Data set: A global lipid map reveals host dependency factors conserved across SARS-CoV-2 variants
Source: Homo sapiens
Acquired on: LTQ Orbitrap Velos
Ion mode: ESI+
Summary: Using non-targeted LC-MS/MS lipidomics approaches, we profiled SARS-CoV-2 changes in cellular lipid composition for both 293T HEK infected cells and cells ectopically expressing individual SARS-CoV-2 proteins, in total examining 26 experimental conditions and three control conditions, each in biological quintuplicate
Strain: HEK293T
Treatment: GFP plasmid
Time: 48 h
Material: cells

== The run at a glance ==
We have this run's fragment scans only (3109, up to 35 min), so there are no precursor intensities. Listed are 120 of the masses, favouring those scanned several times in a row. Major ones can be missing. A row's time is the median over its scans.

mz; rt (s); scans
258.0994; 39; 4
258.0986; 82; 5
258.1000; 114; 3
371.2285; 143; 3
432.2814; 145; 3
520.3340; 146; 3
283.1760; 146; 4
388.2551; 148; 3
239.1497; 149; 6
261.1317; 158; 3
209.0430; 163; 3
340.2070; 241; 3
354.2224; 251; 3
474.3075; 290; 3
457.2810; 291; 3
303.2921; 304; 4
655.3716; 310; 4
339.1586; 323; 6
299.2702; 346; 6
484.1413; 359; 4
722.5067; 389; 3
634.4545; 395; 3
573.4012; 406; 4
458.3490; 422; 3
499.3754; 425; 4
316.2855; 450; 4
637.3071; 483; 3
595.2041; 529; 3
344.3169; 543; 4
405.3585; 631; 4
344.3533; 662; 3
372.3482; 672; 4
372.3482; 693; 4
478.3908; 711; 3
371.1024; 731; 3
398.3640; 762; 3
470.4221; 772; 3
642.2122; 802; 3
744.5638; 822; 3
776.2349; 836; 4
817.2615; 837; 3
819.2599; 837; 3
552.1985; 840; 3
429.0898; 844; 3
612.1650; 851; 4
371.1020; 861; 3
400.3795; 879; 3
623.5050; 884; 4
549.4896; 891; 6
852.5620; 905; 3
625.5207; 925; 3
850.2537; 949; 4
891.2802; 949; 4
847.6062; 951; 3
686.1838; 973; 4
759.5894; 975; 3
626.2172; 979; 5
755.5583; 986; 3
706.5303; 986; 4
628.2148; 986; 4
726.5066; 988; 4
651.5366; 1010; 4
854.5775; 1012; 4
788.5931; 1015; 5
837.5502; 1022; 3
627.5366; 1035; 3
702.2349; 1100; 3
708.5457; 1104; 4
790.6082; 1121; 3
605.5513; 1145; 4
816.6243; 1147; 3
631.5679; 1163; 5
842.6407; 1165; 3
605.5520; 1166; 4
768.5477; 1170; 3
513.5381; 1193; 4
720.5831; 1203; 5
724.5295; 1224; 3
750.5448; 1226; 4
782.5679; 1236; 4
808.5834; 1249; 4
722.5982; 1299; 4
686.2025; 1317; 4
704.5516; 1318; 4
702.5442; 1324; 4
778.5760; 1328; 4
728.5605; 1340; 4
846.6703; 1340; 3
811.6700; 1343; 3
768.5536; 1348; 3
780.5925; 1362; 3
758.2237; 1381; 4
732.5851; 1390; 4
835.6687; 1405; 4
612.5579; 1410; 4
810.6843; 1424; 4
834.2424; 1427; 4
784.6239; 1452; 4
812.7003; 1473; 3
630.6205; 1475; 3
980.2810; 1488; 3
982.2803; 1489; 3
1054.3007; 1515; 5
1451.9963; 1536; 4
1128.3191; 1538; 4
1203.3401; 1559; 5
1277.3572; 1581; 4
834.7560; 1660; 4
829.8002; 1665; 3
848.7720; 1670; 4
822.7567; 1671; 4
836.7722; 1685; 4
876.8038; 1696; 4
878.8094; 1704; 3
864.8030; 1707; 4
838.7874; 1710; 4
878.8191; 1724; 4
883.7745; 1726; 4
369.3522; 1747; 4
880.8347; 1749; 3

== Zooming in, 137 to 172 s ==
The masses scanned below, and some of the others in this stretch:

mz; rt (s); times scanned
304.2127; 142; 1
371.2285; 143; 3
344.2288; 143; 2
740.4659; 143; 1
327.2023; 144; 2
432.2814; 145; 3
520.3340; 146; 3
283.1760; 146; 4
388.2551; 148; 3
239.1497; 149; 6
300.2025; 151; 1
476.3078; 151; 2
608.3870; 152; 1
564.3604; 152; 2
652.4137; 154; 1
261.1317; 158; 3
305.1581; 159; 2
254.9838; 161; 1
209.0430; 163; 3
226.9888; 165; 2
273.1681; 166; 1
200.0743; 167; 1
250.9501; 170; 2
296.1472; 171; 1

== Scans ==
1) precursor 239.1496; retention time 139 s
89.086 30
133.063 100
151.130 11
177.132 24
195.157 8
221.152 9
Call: Ion formula C10H23O6+; adduct and structure open. A better scan would help confirm this. Much of the strong signal is not assigned to this ion.

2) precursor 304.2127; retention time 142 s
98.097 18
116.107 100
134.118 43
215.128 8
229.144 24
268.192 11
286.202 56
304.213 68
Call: C15H30NO5+; most likely C15H29NO5 as [M+H]+. No structure assigned. (p = 0.92).
Possible structures for C15H29NO5 [M+H]+ (probability):
- CC(O)CN(CC(C)O)C(=O)CCCCCCCC(=O)O (in silico): 21%
- other: 79%
Peak formulas, by exact mass:
- 98.097 C6H12N+
- 116.107 C6H14NO+ (loss of C9H16O4)
- 134.118 C6H16NO2+ (loss of C9H14O3)
- 215.128 C11H19O4+ (loss of C4H11NO)
- 229.144 C12H21O4+ (loss of C3H9NO)
- 268.192 C15H26NO3+ (loss of 2 H2O)
- 286.202 C15H28NO4+ (loss of H2O)
- 304.213 C15H30NO5+ precursor

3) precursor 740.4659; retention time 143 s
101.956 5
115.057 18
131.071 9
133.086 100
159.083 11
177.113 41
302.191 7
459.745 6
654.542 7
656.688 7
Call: Likely HO-PEG16-OH, OCCOCCOCCOCCOCCOCCOCCOCCOCCOCCOCCOCCOCCOCCOCCOCCO or a close isomer (C32H66O17, [M+NH4]+). A better scan would help confirm this. (p = 0.71).
Possible structures for C32H66O17 [M+NH4]+ (probability):
- HO-PEG16-OH, OCCOCCOCCOCCOCCOCCOCCOCCOCCOCCOCCOCCOCCOCCOCCOCCO: 35%
- other: 65%
Peak formulas, by exact mass:
- 131.071 C6H11O3+
- 133.086 C6H13O3+
- 177.113 C8H17O4+
- 302.191 C22H24N+

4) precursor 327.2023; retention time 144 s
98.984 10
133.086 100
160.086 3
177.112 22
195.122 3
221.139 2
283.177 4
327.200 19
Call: [M+H]+ of C14H30O8; best candidate, uncertain: heptaethylene glycol, OCCOCCOCCOCCOCCOCCOCCO. A better scan would help confirm this. (p = 0.54).
Possible structures for C14H30O8 [M+H]+ (probability):
- heptaethylene glycol, OCCOCCOCCOCCOCCOCCOCCO: 54%
- other: 46%
Peak formulas, by exact mass:
- 133.086 C6H13O3+ (loss of C8H18O5)
- 177.112 C8H17O4+ (loss of C6H14O4)
- 283.177 C12H27O7+ (loss of C2H4O)
- 327.200 C14H31O8+ precursor

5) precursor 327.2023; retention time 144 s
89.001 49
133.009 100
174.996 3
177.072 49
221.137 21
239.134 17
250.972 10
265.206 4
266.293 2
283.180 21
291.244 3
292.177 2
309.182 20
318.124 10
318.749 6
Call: Best ion formula, uncertain: C14H31O8+. A better scan would help confirm this. Much of the strong signal is not assigned to this ion.

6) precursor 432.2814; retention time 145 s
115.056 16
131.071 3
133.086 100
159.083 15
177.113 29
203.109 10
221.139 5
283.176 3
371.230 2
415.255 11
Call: [M+NH4]+ of C18H38O10: Nonaethylene glycol, OCCOCCOCCOCCOCCOCCOCCOCCOCCO. (p = 0.90). Class: Organooxygen compounds.
Possible structures for C18H38O10 [M+NH4]+ (probability):
- Nonaethylene glycol, OCCOCCOCCOCCOCCOCCOCCOCCOCCO: 90%
- other: 10%
Peak formulas, by exact mass:
- 133.086 C6H13O3+
- 177.113 C8H17O4+
- 221.139 C10H21O5+
- 415.255 C18H39O10+ (loss of NH3)

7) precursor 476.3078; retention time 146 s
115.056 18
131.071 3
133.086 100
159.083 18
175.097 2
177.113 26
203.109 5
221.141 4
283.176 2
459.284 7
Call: [M+NH4]+ of C20H42O11: decaethylene glycol, OCCOCCOCCOCCOCCOCCOCCOCCOCCOCCO. (p = 0.91). Class: Organooxygen compounds.
Possible structures for C20H42O11 [M+NH4]+ (probability):
- decaethylene glycol, OCCOCCOCCOCCOCCOCCOCCOCCOCCOCCO: 91%
- other: 9%
Peak formulas, by exact mass:
- 133.086 C6H13O3+
- 177.113 C8H17O4+

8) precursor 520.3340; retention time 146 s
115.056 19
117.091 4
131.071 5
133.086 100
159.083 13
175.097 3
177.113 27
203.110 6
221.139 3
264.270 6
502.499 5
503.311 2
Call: Likely undecaethylene glycol, OCCOCCOCCOCCOCCOCCOCCOCCOCCOCCOCCO (C22H46O12, [M+NH4]+). (p = 0.80). Class: Organooxygen compounds.
Possible structures for C22H46O12 [M+NH4]+ (probability):
- undecaethylene glycol, OCCOCCOCCOCCOCCOCCOCCOCCOCCOCCOCCO: 80%
- other: 20%
Peak formulas, by exact mass:
- 131.071 C6H11O3+
- 133.086 C6H13O3+
- 177.113 C8H17O4+
- 264.270 C18H34N+

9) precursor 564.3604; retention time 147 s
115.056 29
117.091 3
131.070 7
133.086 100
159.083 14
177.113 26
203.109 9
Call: Likely dodecaethylene glycol, OCCOCCOCCOCCOCCOCCOCCOCCOCCOCCOCCOCCO (C24H50O13, [M+NH4]+). (p = 0.75).
Possible structures for C24H50O13 [M+NH4]+ (probability):
- dodecaethylene glycol, OCCOCCOCCOCCOCCOCCOCCOCCOCCOCCOCCOCCO: 75%
- other: 25%
Peak formulas, by exact mass:
- 131.070 C6H11O3+
- 133.086 C6H13O3+
- 177.113 C8H17O4+

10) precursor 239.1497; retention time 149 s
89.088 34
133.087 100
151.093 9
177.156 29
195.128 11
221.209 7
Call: Best ion formula, uncertain: C10H23O6+. A better scan would help confirm this.

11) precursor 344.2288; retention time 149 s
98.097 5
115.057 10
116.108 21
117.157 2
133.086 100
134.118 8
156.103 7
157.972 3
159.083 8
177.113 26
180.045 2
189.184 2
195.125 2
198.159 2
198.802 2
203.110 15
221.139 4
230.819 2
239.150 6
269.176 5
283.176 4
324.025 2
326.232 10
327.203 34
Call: Elutes with scan 4, and the two masses fit one molecule, C14H30O8, as [M+H]+ there and [M+NH4]+ here. The ion is then C14H34NO8+.
Peak formulas, by exact mass:
- 133.086 C6H13O3+
- 156.103 C8H14NO2+
- 177.113 C8H17O4+
- 239.150 C10H23O6+ (loss of C4H11NO2)
- 283.176 C12H27O7+ (loss of C2H7NO)
- 327.203 C14H31O8+ (loss of NH3)

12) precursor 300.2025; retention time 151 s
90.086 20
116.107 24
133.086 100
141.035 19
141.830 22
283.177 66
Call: Ion formula C12H30NO7+; adduct and structure open. (p = 0.91).
Peak formulas, by exact mass:
- 133.086 C6H13O3+
- 283.177 C12H27O7+ (loss of NH3)

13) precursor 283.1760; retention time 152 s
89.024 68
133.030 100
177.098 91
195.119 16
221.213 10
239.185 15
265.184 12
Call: Ion formula C12H27O7+; adduct and structure open. A better scan would help confirm this.

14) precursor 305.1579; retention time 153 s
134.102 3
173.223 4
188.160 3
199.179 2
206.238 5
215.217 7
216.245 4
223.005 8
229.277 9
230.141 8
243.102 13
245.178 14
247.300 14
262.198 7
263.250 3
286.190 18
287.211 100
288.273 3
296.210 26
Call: Ion formula C12H26NaO7+; adduct and structure open. This ion alone may not settle the call. Much of the strong signal is not assigned to this ion.

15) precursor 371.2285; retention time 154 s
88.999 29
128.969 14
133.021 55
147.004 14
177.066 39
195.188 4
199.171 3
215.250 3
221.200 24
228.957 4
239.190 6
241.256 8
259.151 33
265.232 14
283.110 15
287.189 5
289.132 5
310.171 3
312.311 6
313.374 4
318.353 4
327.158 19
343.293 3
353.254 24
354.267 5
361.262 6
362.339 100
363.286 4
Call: Best ion formula, uncertain: C16H35O9+. A better scan would help confirm this. Much of the strong signal is not assigned to this ion.

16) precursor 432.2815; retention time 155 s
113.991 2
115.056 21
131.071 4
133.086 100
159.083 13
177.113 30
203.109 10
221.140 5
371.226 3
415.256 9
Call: Likely Nonaethylene glycol, OCCOCCOCCOCCOCCOCCOCCOCCOCCO (C18H38O10, [M+NH4]+). (p = 0.79). Class: Organooxygen compounds.
Possible structures for C18H38O10 [M+NH4]+ (probability):
- Nonaethylene glycol, OCCOCCOCCOCCOCCOCCOCCOCCOCCO: 79%
- other: 21%
Peak formulas, by exact mass:
- 133.086 C6H13O3+
- 177.113 C8H17O4+
- 221.140 C10H21O5+
- 415.256 C18H39O10+ (loss of NH3)

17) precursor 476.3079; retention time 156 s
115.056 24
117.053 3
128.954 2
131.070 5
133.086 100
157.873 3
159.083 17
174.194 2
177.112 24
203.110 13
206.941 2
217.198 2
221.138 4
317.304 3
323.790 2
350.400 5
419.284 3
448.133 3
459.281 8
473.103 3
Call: Likely decaethylene glycol, OCCOCCOCCOCCOCCOCCOCCOCCOCCOCCO (C20H42O11, [M+NH4]+). A better scan would help confirm this. (p = 0.72).
Possible structures for C20H42O11 [M+NH4]+ (probability):
- decaethylene glycol, OCCOCCOCCOCCOCCOCCOCCOCCOCCOCCO: 72%
- other: 28%
Peak formulas, by exact mass:
- 131.070 C6H11O3+
- 133.086 C6H13O3+
- 177.112 C8H17O4+
- 221.138 C10H21O5+
- 459.281 C20H43O11+ (loss of NH3)

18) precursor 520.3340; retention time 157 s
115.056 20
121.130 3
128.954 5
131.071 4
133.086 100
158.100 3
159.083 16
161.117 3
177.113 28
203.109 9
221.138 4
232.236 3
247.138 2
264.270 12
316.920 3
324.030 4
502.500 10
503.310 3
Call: Likely undecaethylene glycol, OCCOCCOCCOCCOCCOCCOCCOCCOCCOCCOCCO (C22H46O12, [M+NH4]+). (p = 0.80). Class: Organooxygen compounds.
Possible structures for C22H46O12 [M+NH4]+ (probability):
- undecaethylene glycol, OCCOCCOCCOCCOCCOCCOCCOCCOCCOCCOCCO: 80%
- other: 20%
Peak formulas, by exact mass:
- 131.071 C6H11O3+
- 133.086 C6H13O3+
- 177.113 C8H17O4+
- 221.138 C10H21O5+
- 264.270 C18H34N+

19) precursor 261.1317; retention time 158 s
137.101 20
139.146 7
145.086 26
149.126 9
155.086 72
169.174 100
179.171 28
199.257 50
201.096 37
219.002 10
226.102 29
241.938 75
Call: Best ion formula, uncertain: C10H22NaO6+. A better scan would help confirm this. Much of the strong signal is not assigned to this ion.

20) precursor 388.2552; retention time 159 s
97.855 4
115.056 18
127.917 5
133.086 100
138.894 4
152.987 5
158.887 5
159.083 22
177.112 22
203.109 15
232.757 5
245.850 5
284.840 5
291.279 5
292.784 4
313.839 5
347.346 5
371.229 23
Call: Likely Octaethylene glycol, OCCOCCOCCOCCOCCOCCOCCOCCO (C16H34O9, [M+NH4]+). (p = 0.77).
Possible structures for C16H34O9 [M+NH4]+ (probability):
- Octaethylene glycol, OCCOCCOCCOCCOCCOCCOCCOCCO: 77%
- other: 23%
Peak formulas, by exact mass:
- 133.086 C6H13O3+
- 177.112 C8H17O4+
- 371.229 C16H35O9+ (loss of NH3)

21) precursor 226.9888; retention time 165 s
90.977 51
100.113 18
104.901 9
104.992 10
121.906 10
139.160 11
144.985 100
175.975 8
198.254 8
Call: Reads as inorganic or metal-containing ion. (p = 0.80)

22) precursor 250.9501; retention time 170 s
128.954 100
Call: Reads as inorganic or metal-containing ion. (p = 0.65)

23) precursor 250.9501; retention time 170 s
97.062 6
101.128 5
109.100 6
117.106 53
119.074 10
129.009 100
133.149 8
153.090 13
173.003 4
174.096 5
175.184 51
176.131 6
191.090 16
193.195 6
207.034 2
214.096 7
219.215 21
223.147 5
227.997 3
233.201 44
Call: Best ion formula, uncertain: C7H2Cl2N4NaO+. A better scan would help confirm this. Much of the strong signal is not assigned to this ion.

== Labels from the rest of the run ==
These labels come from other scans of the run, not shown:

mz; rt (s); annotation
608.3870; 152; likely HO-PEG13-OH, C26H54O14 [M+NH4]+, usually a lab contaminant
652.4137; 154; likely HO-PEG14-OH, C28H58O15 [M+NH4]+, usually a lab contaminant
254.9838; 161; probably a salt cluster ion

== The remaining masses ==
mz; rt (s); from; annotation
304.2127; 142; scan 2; probably C15H29NO5 [M+H]+
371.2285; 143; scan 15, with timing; probably [M+H]+ of the molecule that gives 388.2551 (likely Octaethylene glycol), usually a lab contaminant
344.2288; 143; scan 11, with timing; probably [M+NH4]+ of the molecule that gives 327.2023 (tentatively heptaethylene glycol), usually a lab contaminant
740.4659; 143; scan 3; likely HO-PEG16-OH or an isomer, C32H66O17 [M+NH4]+, usually a lab contaminant
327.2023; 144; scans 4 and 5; tentatively heptaethylene glycol, C14H30O8 [M+H]+, usually a lab contaminant
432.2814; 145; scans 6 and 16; Nonaethylene glycol, C18H38O10 [M+NH4]+, usually a lab contaminant
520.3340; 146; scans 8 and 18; likely undecaethylene glycol, C22H46O12 [M+NH4]+, usually a lab contaminant
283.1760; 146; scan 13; probably C12H27O7+
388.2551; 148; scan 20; likely Octaethylene glycol, C16H34O9 [M+NH4]+, usually a lab contaminant
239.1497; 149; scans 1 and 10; probably C10H23O6+ (the spectrum may be mixed)
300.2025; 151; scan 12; C12H30NO7+, in a PEG-type series, so probably a contaminant
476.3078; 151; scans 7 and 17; decaethylene glycol, C20H42O11 [M+NH4]+, usually a lab contaminant
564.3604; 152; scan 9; likely dodecaethylene glycol, C24H50O13 [M+NH4]+, usually a lab contaminant
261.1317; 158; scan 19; tentatively C10H22NaO6+ (the spectrum may be mixed)
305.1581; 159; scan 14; probably C12H26NaO7+ (the spectrum may be mixed)
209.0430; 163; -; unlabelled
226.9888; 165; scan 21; probably an inorganic or metal-containing ion
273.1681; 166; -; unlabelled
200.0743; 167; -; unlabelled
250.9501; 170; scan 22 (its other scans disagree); probably an inorganic or metal-containing ion
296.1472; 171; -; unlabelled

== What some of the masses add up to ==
- At 144 s, 2 masses probably come from one molecule, tentatively heptaethylene glycol (C14H30O8), usually a lab contaminant: 327.2023 [M+H]+ and 344.2288 [M+NH4]+.
- At 148 s, 2 masses probably come from one molecule, likely Octaethylene glycol (C16H34O9), usually a lab contaminant: 388.2551 [M+NH4]+ and 371.2285 [M+H]+.